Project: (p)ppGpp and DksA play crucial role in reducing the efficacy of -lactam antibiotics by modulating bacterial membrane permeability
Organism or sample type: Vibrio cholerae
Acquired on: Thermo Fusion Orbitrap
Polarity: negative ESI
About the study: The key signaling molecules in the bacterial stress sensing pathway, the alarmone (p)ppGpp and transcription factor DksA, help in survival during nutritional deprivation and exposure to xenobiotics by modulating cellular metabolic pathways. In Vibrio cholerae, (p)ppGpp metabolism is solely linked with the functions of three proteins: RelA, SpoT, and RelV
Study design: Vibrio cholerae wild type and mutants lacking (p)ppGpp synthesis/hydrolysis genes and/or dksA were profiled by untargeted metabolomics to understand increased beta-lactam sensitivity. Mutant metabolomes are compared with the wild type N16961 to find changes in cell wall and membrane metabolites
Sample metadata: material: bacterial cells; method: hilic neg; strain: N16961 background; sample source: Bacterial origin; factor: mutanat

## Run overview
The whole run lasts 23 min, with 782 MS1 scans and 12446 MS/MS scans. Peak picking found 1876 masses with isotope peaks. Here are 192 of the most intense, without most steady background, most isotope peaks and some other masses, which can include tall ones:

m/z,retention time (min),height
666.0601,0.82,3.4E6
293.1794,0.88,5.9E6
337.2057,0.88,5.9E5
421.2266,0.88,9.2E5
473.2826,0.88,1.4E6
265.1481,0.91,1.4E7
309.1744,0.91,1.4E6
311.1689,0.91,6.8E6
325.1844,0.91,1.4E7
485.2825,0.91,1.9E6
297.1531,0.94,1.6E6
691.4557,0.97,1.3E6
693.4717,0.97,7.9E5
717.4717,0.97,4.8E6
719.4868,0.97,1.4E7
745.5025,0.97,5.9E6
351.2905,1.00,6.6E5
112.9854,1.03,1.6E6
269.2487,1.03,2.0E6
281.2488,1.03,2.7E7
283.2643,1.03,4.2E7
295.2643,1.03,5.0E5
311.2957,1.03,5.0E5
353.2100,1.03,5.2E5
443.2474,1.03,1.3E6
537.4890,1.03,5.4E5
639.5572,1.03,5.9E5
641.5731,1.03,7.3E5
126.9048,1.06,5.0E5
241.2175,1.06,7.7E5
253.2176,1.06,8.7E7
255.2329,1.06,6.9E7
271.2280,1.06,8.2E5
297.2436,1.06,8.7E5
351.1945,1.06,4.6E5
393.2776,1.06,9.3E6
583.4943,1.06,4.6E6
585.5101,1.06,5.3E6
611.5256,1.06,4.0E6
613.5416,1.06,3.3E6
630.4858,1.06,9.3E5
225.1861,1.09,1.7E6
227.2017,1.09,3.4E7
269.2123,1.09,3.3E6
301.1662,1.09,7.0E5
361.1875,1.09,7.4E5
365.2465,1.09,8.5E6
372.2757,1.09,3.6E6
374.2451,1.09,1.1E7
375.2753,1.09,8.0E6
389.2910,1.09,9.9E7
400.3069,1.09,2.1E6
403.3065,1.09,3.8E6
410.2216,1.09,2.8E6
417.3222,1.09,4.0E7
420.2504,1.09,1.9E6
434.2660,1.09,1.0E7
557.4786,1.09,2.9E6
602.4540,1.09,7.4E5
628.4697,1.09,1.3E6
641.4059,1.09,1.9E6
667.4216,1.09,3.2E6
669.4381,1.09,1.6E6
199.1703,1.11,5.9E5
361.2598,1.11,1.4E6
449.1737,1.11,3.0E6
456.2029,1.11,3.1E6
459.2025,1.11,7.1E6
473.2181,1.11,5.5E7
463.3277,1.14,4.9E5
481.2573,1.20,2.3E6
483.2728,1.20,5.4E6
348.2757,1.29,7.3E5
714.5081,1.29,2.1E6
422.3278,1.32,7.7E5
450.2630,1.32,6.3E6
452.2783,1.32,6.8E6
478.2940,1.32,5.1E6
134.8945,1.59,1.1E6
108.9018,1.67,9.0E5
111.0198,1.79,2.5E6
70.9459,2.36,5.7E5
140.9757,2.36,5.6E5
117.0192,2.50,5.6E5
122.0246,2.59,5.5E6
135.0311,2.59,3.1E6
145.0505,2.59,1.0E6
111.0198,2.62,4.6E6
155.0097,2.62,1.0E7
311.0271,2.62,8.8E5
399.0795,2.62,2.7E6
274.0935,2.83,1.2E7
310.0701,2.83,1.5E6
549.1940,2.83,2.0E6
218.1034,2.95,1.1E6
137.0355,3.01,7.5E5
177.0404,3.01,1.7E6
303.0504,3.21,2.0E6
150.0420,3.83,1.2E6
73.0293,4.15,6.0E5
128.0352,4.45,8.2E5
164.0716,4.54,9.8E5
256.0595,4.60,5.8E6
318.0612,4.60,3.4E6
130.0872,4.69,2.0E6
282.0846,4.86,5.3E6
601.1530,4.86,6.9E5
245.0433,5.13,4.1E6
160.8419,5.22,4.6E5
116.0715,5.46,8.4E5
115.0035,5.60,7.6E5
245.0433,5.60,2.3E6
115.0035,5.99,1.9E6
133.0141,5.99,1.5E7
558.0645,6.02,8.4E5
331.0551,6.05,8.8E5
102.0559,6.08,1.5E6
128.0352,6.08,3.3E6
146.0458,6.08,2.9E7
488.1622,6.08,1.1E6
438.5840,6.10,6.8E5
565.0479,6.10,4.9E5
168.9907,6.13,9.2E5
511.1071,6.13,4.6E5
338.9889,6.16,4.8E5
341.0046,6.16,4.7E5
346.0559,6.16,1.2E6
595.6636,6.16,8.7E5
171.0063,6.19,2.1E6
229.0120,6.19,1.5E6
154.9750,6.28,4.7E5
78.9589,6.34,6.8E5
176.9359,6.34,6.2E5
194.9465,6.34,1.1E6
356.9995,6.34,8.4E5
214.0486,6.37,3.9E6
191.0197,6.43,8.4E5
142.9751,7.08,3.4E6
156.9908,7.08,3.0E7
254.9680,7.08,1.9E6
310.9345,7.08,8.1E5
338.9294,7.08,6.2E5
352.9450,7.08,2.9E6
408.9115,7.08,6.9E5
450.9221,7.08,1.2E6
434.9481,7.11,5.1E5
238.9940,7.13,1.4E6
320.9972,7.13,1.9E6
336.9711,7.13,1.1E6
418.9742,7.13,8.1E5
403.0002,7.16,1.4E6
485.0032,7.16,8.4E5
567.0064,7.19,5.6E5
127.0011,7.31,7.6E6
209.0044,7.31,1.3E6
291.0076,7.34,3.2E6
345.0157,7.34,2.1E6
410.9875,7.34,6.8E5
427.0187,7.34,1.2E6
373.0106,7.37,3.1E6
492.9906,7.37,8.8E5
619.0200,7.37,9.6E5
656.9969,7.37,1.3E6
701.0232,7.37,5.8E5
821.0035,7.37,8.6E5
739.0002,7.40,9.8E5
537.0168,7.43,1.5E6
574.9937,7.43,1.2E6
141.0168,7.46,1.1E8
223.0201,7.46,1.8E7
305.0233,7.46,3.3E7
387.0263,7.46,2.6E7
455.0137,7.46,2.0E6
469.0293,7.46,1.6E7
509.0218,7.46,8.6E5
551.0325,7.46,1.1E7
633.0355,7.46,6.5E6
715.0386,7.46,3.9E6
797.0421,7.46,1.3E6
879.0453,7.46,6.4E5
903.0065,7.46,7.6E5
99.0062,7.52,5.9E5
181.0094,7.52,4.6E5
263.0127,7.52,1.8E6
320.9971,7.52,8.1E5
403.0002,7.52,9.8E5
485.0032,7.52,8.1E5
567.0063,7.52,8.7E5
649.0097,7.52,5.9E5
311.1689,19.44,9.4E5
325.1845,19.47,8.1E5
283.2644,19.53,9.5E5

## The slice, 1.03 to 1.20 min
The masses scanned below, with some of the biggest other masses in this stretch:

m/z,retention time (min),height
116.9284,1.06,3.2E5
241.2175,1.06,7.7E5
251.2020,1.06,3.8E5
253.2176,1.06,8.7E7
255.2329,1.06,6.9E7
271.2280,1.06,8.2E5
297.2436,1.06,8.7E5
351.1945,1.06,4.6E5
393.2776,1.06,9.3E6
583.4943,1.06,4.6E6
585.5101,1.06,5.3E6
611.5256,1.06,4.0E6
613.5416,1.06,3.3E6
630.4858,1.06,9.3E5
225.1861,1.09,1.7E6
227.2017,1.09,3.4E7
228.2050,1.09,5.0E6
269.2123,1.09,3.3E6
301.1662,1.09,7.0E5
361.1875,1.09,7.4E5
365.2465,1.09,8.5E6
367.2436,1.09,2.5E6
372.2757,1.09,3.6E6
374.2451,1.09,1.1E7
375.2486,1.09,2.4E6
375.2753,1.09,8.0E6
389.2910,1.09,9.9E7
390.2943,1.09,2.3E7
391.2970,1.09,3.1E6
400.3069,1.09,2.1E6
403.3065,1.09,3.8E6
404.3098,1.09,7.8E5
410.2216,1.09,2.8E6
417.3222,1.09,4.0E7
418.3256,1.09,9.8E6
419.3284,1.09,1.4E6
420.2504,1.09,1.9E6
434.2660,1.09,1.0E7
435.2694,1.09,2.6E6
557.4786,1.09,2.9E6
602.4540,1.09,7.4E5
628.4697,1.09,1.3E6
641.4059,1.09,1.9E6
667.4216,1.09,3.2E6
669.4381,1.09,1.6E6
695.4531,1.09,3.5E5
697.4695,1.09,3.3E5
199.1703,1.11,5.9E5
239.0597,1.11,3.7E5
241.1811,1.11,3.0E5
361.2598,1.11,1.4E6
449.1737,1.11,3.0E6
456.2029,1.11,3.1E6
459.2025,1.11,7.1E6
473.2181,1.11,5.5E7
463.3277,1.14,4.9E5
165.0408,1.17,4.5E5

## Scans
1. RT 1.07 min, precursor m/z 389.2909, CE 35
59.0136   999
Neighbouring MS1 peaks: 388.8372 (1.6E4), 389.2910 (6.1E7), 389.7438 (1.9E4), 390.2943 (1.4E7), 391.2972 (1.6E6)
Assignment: Ion formula C21H41O6-; adduct and structure open. A better scan would help confirm this.
Annotated peaks: 59.0136: C2H3O2-

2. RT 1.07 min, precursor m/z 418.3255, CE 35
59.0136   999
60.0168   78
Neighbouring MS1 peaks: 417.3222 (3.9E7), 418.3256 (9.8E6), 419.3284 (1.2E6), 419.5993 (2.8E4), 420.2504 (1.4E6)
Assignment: Ion formula C23H45O6-; adduct and structure open. The selected precursor is its M+1 isotope peak.

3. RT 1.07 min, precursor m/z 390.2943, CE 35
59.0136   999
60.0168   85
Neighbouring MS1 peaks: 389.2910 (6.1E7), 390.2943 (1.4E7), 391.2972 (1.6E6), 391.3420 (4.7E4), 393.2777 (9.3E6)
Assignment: Ion formula C21H41O6-; adduct and structure open. The selected precursor is its M+1 isotope peak.

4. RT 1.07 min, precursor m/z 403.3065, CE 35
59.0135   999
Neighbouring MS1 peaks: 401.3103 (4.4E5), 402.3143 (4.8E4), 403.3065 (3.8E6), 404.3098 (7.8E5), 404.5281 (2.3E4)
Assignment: Ion formula probably C22H43O6-. A better scan would help confirm this.
Annotated peaks: 59.0135: C2H3O2-

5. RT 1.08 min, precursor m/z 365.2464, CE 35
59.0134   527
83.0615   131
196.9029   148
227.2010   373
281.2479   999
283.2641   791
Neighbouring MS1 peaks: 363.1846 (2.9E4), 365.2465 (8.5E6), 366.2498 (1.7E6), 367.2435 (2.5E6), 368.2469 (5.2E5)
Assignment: Comes out with scan 1, and together they fit one molecule, C19H38O4, as [M+CH3COO]- there and [M+Cl]- here. Going by this scan only: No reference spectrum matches. Tentative formulas, best first: C18H38O5P- 0.68; C19H38ClO4- 0.29. Top candidate: [M-H]- of C18H39O5P. If C18H38O5P-: assigned ions: 283.2641 C18H35O2-, 281.2479 C18H33O2-, 227.2010 C14H27O2-, 59.0134 C2H3O2-.

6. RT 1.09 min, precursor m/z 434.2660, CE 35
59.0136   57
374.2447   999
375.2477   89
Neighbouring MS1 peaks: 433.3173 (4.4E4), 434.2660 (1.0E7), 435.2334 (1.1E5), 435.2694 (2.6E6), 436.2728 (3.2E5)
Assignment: Likely formula C21H33N3O3 ([M+CH3COO]-, ion C23H36N3O5-).

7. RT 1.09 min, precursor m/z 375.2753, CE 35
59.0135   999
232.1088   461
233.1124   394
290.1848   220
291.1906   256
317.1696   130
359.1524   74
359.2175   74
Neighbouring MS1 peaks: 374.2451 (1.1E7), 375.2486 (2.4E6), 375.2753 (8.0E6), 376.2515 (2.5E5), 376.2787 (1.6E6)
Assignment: Appears at about the same time as scan 1, and together they fit one molecule, C19H38O4, as [M+CH3COO]- there and [M+HCOO]- here. The ion is then C20H39O6-.

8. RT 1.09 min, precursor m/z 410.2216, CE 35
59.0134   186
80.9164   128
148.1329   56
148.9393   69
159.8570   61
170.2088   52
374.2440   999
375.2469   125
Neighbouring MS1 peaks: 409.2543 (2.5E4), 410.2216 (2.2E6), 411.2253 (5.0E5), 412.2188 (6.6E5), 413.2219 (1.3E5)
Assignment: Elutes with scan 6, and together they fit one molecule, C21H33N3O3, as [M+CH3COO]- there and [M+Cl]- here. Tentatively CC(C)(C)C(=O)Nc1cc(NC(=O)C(C)(C)C)cc(NC(=O)C(C)(C)C)c1 (C21H33N3O3, [M+Cl]-). This ion alone may not settle the call.
Annotated peaks: 59.0134: C2H3O2- | 148.1329: C7H18NO2- | 374.2440: C21H32N3O3- loss of HCl

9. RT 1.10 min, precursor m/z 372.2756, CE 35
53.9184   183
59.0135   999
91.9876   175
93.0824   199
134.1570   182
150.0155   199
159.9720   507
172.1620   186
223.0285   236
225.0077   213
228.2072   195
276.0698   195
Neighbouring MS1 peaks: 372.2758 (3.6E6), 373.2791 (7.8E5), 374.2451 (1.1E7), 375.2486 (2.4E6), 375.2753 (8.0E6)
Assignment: Ion formula probably C20H38NO5-. Some main peaks are unassigned, so the spectrum may be mixed.

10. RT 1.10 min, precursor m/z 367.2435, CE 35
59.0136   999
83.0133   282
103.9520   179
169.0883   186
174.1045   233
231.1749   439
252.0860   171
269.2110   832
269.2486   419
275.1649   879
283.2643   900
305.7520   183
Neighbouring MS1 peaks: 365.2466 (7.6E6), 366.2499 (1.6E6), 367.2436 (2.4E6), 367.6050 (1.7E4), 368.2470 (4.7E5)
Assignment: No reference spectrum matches. Formula: undetermined.

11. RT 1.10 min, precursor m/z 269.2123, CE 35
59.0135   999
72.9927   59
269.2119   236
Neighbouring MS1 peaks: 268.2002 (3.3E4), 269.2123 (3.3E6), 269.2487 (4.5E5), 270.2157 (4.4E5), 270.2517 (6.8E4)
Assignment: Likely formula C16H30O3 ([M-H]-, ion C16H29O3-).
Annotated peaks: 59.0135: C2H3O2- | 72.9927: C2HO3- | 269.2119: precursor

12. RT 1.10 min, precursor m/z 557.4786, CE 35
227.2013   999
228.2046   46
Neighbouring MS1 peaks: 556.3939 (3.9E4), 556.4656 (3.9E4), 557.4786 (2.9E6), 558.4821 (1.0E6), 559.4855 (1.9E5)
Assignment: Ion formula probably C33H65O6-. This ion alone may not settle the call.
Annotated peaks: 227.2013: C14H27O2-

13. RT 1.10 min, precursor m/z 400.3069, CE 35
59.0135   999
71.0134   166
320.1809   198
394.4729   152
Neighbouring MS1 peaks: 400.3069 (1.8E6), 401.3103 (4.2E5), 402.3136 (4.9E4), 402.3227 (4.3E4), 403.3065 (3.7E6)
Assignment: Ion formula C22H42NO5-; adduct and structure open.
Annotated peaks: 59.0135: C2H3O2- | 71.0134: C3H3O2-

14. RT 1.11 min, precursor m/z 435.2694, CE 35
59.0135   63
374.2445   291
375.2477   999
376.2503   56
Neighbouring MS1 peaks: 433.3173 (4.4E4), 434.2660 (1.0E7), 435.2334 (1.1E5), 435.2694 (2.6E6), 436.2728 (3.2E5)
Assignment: Ion formula probably C23H36N3O5-. The selected precursor is its M+1 isotope peak.

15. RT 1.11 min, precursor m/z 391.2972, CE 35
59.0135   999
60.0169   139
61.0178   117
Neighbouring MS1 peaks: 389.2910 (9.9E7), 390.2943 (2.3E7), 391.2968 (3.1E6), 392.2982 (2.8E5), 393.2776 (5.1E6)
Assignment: Ion formula C21H41O6-; adduct and structure open. The selected precursor is its M+2 isotope peak.

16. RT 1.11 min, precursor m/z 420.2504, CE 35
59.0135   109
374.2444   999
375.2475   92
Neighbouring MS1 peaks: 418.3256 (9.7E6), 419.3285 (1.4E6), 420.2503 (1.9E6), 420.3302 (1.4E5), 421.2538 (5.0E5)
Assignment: Appears at about the same time as scan 8, and the two masses fit one molecule, C21H33N3O3, as [M+Cl]- there and [M+HCOO]- here. That would make the ion C22H34N3O5-.
Annotated peaks: 59.0135: C2H3O2- | 374.2444: C21H32N3O3- loss of CH2O2

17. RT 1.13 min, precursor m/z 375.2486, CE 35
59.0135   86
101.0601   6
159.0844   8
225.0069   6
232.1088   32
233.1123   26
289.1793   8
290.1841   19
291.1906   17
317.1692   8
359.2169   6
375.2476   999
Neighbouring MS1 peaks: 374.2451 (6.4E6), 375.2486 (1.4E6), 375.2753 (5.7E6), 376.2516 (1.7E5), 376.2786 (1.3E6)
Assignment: Tentatively CC(C)(C)C(=O)Nc1cc(NC(=O)C(C)(C)C)cc(NC(=O)C(C)(C)C)c1 (C21H33N3O3, [M-H]-). Likely class: Benzene and substituted derivatives. The selected precursor is its M+1 isotope peak. The spectrum may be mixed.

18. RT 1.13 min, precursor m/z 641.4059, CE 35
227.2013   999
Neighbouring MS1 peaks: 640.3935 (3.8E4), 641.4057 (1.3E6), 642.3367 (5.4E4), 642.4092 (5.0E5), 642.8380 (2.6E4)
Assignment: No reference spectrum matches. Tentative formulas, best first: C38H57O8- 0.84. Top candidate: [M-H]- of C38H58O8.

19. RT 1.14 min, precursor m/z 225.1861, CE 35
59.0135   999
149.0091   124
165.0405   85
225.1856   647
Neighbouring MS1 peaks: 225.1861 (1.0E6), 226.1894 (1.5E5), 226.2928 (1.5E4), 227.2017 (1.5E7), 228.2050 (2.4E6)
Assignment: Ion formula C14H25O2-; adduct and structure open.
Annotated peaks: 59.0135: C2H3O2- | 225.1856: precursor

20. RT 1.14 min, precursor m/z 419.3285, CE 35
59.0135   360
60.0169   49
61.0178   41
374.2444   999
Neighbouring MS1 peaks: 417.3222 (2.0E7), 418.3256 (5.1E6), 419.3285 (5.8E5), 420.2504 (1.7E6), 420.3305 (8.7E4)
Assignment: Ion formula probably C23H45O6-. The selected precursor is its M+2 isotope peak.

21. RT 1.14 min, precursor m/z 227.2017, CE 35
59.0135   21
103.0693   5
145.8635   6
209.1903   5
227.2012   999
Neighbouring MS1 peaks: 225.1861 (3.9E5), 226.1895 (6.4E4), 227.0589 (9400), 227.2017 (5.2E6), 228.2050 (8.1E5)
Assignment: Likely formula C14H28O2 ([M-H]-, ion C14H27O2-).
Ranked candidates for C14H28O2 [M-H]-: 0.25 Dodecyl acetate, CCCCCCCCCCCCOC(C)=O | 0.03 dodecan-6-yl acetate, CCCCCCC(CCCCC)OC(C)=O | 0.72 other
Annotated peaks: 59.0135: C2H3O2- | 209.1903: C14H25O- loss of H2O | 227.2012: precursor

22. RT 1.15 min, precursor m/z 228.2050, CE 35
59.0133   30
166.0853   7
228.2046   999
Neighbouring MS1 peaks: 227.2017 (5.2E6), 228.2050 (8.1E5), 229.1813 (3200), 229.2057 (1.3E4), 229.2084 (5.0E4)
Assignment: Likely formula C14H28O2 ([M-H]-, ion C14H27O2-). The selected precursor is its M+1 isotope peak.

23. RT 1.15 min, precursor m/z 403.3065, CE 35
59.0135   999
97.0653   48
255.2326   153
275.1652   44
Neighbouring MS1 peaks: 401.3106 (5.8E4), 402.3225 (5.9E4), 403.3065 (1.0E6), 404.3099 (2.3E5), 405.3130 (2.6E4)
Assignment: Ion formula probably C22H43O6-.
Annotated peaks: 59.0135: C2H3O2- | 97.0653: C6H9O- | 255.2326: C16H31O2-

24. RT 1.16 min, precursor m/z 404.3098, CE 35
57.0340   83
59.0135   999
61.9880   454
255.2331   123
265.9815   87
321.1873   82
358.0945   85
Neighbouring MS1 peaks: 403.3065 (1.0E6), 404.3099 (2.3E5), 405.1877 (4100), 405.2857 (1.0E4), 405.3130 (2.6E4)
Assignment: Ion formula probably C22H43O6-. The selected precursor is its M+1 isotope peak.

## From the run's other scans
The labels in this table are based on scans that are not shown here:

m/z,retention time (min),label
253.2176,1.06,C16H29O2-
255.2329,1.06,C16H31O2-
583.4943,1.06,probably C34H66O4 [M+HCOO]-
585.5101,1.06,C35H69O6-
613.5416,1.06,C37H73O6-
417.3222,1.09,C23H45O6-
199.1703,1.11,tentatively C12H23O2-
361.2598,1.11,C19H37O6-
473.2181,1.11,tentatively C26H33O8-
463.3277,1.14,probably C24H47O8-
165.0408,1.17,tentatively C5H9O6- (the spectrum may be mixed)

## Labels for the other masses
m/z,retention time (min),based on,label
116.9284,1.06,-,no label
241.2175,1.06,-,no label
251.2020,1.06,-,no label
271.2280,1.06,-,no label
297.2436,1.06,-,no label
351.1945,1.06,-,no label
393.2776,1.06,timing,probably [M+Cl]- of the molecule that gives 417.3222 (C21H42O4)
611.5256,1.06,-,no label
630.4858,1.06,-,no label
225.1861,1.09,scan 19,C14H25O2-
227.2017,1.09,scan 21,probably C14H28O2 [M-H]-
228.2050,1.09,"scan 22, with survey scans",probably an isotope peak of 227.2017
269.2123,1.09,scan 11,probably C16H30O3 [M-H]-
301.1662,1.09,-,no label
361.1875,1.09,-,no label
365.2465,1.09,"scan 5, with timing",probably [M+Cl]- of the molecule that gives 389.2910 (C19H38O4)
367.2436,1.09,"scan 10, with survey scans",probably an isotope peak of 365.2465
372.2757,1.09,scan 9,tentatively C20H38NO5- (the spectrum may be mixed)
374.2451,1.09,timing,"probably [M-H]- of the molecule that gives 410.2216 (C21H33N3O3), usually a lab contaminant"
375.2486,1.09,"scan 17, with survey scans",probably an isotope peak of 374.2451
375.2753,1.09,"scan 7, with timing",probably [M+HCOO]- of the molecule that gives 389.2910 (C19H38O4)
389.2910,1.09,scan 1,"probably C21H41O6-, which with 375.2753 and 365.2465 fits [M+CH3COO]- of C19H38O4"
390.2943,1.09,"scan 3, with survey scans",probably an isotope peak of 389.2910
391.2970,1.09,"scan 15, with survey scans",probably an isotope peak of 389.2910
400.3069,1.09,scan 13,C22H42NO5-
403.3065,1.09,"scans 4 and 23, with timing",probably [M+HCOO]- of the molecule that gives 417.3222 (C21H42O4)
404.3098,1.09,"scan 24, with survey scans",probably an isotope peak of 403.3065
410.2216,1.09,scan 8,"tentatively CC(C)(C)C(=O)Nc1cc(NC(=O)C(C)(C)C)cc(NC(=O)C(C)(C)C)c1, C21H33N3O3 [M+Cl]-, usually a lab contaminant"
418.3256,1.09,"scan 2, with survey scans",probably an isotope peak of 417.3222
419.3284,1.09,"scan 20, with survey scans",probably an isotope peak of 417.3222
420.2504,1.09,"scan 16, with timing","probably [M+HCOO]- of the molecule that gives 410.2216 (C21H33N3O3), usually a lab contaminant"
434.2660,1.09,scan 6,probably C21H33N3O3 [M+CH3COO]-
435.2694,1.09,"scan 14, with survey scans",probably an isotope peak of 434.2660
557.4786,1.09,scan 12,tentatively C33H65O6-
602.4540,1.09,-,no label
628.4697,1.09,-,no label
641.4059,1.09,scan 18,no label
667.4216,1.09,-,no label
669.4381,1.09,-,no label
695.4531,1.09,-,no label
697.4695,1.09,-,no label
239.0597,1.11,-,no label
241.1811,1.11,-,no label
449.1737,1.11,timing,probably [M+Cl]- of the molecule that gives 473.2181 (tentatively C24H30O6)
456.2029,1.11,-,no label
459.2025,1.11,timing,probably [M+HCOO]- of the molecule that gives 473.2181 (tentatively C24H30O6)

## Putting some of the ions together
- At 1.09 min, 3 masses probably come from one molecule, tentatively CC(C)(C)C(=O)Nc1cc(NC(=O)C(C)(C)C)cc(NC(=O)C(C)(C)C)c1 (C21H33N3O3), usually a lab contaminant: 410.2216 [M+Cl]-, 374.2451 [M-H]- and 420.2504 [M+HCOO]-.
- At 1.09 min, 3 masses probably come from one molecule, C19H38O4: 389.2910 [M+CH3COO]-, 375.2753 [M+HCOO]- and 365.2465 [M+Cl]-.
- At 1.09 min, 3 masses probably come from one molecule, C21H42O4: 417.3222 [M+CH3COO]-, 403.3065 [M+HCOO]- and 393.2776 [M+Cl]-.
- At 1.11 min, 3 masses probably come from one molecule, C24H30O6: 473.2181 [M+CH3COO]-, 459.2025 [M+HCOO]- and 449.1737 [M+Cl]-.